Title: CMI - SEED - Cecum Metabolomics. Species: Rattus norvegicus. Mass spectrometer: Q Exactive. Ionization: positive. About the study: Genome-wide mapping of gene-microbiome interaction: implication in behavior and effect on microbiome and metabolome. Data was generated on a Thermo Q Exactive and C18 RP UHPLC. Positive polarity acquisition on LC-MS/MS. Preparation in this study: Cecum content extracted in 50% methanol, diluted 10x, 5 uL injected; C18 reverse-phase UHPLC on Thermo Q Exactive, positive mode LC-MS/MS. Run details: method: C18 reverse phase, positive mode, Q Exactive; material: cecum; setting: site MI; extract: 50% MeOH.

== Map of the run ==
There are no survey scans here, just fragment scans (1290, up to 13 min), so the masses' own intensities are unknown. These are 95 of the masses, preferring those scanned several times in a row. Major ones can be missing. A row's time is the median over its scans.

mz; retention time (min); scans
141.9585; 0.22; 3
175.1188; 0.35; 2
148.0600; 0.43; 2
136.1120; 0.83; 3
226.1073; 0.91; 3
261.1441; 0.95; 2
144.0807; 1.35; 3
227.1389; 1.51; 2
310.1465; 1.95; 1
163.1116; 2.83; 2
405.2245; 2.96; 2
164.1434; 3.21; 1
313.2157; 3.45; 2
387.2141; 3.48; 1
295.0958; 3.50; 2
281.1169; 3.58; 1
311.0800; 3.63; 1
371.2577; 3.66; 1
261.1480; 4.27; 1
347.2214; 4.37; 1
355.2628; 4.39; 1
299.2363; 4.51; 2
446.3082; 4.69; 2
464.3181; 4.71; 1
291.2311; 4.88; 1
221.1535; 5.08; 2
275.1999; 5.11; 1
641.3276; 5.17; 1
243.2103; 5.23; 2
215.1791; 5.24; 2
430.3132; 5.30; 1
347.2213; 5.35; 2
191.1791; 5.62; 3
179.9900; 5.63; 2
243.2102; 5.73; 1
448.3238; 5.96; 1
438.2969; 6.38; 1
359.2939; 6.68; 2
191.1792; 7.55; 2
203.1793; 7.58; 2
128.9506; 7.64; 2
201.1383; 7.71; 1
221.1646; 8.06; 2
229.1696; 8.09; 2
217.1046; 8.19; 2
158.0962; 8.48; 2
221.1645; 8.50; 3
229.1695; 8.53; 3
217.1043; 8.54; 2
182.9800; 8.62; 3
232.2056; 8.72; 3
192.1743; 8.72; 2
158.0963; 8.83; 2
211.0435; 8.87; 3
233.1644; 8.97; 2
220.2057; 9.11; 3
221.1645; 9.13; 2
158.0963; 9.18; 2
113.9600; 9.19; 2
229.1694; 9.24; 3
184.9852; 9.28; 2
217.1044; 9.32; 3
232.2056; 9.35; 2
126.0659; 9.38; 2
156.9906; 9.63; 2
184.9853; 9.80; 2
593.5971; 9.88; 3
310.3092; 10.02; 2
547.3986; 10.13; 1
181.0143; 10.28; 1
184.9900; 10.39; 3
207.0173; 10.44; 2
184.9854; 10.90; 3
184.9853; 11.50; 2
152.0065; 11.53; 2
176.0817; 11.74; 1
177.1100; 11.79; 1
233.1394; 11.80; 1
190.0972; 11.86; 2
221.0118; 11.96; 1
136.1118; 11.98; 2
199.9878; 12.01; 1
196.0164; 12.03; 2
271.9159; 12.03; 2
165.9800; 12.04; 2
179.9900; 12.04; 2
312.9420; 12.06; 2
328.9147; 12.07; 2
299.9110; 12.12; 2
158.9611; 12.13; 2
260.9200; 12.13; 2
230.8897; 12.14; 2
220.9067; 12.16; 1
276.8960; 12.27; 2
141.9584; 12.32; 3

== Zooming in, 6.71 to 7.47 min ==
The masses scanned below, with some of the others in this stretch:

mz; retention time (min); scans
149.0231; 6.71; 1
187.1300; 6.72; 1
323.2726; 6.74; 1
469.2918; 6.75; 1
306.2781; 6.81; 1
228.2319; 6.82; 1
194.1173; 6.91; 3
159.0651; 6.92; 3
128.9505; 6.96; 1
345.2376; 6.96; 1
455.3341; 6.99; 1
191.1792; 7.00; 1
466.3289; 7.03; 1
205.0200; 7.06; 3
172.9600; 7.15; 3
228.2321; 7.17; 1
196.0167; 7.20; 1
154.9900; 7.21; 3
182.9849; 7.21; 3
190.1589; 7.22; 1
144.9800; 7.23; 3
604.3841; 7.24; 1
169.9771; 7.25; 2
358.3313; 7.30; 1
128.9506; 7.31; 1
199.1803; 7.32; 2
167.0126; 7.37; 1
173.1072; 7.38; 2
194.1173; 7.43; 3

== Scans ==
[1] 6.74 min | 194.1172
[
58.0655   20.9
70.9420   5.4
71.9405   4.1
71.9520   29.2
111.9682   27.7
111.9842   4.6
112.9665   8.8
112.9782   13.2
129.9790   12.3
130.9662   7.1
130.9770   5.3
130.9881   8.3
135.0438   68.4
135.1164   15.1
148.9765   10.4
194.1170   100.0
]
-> Ion C11H16NO2+, likely [M]+ of C11H16NO2; structure open.

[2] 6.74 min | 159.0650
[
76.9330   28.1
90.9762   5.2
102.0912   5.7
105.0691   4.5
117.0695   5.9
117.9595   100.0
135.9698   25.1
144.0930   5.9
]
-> Reads as inorganic or metal-containing ion. Confidence 0.80.

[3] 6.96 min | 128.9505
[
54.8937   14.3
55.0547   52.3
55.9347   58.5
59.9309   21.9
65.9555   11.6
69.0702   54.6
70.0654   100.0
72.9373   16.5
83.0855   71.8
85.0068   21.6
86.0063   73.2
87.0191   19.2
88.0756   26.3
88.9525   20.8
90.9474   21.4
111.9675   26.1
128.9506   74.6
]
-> Probably not a sample metabolite as such: iron adduct ion, FeC2H3NO2+. This scan alone may not settle the call. Confidence 0.95.

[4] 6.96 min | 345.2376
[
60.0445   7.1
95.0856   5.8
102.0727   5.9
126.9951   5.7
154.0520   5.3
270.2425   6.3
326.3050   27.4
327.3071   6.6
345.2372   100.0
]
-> Tentative composition C17H33N2O5+. This scan alone may not settle the call.

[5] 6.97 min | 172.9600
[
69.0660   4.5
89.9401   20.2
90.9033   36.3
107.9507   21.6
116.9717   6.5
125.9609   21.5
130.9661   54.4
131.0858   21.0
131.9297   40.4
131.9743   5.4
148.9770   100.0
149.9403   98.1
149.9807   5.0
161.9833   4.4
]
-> Reads as inorganic or metal-containing ion. Confidence 0.80.

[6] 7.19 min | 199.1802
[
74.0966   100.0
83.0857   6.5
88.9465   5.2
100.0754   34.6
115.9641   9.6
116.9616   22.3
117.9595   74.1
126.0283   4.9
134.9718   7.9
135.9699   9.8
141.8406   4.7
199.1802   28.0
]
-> Ion C11H23N2O+, likely [M+H]+ of C11H22N2O; structure open. Confidence 0.76. Likely class: Organic carbonic acids and derivatives.
Annotated peaks:
- 74.0966: C4H12N+
- 83.0857: C6H11+
- 100.0754: C5H10NO+ (C6H13N lost)
- 199.1802: C11H23N2O+ (precursor)
Possible structures for C11H22N2O [M+H]+ (probability):
- 3-cyclohexyl-1,1-diethylurea, CCN(CC)C(=O)NC1CCCCC1 49%
- not listed 51%

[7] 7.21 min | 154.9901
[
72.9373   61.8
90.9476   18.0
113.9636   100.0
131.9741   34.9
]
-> Reads as inorganic or metal-containing ion. Confidence 0.80.

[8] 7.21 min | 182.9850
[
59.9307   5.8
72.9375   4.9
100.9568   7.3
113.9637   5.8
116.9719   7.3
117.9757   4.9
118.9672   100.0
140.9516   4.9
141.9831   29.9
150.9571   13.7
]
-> Reads as inorganic or metal-containing ion. Confidence 0.80.

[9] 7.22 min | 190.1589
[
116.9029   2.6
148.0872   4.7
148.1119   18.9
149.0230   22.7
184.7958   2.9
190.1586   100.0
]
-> The ion is C13H20N+.

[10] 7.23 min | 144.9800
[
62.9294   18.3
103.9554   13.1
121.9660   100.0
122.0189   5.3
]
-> Reads as inorganic or metal-containing ion. Confidence 0.80.

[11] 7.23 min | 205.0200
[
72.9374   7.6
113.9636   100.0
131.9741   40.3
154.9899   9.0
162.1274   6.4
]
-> Reads as inorganic or metal-containing ion. Confidence 0.80.

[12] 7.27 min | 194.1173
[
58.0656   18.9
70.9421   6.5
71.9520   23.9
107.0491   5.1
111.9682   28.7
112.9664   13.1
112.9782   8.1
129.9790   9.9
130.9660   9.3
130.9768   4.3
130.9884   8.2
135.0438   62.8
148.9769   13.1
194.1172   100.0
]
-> Ion C11H16NO2+, likely [M]+ of C11H16NO2; structure open.

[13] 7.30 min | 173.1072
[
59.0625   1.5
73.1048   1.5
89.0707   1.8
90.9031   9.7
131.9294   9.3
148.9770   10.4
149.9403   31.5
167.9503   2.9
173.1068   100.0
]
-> Reads as inorganic or metal-containing ion. Confidence 0.80.

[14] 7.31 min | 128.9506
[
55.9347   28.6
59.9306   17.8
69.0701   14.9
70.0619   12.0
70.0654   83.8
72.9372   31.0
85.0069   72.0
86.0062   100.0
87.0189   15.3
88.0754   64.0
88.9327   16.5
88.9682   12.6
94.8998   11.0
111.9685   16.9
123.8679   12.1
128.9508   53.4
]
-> Probably not a sample metabolite as such: iron adduct ion, FeC2H3NO2+. This scan alone may not settle the call. Confidence 0.95.

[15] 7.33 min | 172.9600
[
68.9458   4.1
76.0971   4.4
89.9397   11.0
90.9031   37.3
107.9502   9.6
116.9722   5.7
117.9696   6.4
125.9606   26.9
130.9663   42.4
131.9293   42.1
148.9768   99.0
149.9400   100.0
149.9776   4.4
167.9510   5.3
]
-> Reads as inorganic or metal-containing ion. Confidence 0.80.

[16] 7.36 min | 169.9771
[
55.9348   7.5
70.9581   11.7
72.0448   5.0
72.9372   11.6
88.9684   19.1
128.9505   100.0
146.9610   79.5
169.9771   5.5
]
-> Reads as inorganic or metal-containing ion. Confidence 0.80.

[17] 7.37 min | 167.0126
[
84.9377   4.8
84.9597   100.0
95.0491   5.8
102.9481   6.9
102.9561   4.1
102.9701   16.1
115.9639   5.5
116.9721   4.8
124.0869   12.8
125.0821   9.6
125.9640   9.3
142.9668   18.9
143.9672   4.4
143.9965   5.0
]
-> Reads as inorganic or metal-containing ion. Confidence 0.80.

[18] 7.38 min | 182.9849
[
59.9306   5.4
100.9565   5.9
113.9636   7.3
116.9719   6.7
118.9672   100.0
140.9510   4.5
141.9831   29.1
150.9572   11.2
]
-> Reads as inorganic or metal-containing ion. Confidence 0.80.

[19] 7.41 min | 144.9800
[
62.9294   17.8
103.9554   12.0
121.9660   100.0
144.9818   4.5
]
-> Reads as inorganic or metal-containing ion. This scan alone may not settle the call. Confidence 0.78.

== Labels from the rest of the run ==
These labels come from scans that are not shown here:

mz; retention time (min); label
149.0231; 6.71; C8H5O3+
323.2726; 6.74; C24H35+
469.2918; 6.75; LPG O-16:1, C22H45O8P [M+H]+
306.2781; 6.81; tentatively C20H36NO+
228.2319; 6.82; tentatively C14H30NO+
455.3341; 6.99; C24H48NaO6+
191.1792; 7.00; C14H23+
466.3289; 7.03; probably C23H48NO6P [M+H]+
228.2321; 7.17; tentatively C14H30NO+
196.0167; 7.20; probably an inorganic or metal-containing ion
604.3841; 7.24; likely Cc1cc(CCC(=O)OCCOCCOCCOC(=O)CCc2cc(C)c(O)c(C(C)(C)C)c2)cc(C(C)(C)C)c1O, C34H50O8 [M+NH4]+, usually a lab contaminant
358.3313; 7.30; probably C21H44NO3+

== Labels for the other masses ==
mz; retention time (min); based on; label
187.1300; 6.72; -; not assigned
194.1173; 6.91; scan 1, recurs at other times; probably C11H16NO2 [M]+ (perhaps background, or a peak's tail)
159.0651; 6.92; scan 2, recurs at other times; probably an inorganic or metal-containing ion (perhaps background, or a peak's tail)
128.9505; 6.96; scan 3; probably an iron adduct ion
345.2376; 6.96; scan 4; tentatively C17H33N2O5+
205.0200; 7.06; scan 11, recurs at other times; probably an inorganic or metal-containing ion (perhaps background, or a peak's tail)
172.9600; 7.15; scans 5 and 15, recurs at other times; probably an inorganic or metal-containing ion (perhaps background, or a peak's tail)
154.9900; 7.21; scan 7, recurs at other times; probably an inorganic or metal-containing ion (perhaps background, or a peak's tail)
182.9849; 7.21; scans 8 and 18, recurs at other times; probably an inorganic or metal-containing ion (perhaps background, or a peak's tail)
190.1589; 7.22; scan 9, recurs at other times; probably C13H20N+ (perhaps background, or a peak's tail)
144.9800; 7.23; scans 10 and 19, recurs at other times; probably an inorganic or metal-containing ion (perhaps background, or a peak's tail)
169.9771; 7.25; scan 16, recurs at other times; probably an inorganic or metal-containing ion (perhaps background, or a peak's tail)
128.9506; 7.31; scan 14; probably an iron adduct ion
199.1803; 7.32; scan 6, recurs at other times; probably C11H22N2O [M+H]+ (perhaps background, or a peak's tail)
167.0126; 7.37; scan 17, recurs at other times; probably an inorganic or metal-containing ion (perhaps background, or a peak's tail)
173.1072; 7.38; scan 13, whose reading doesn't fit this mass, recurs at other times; not assigned (perhaps background, or a peak's tail)
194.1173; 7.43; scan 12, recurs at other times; probably C11H16NO2 [M]+ (perhaps background, or a peak's tail)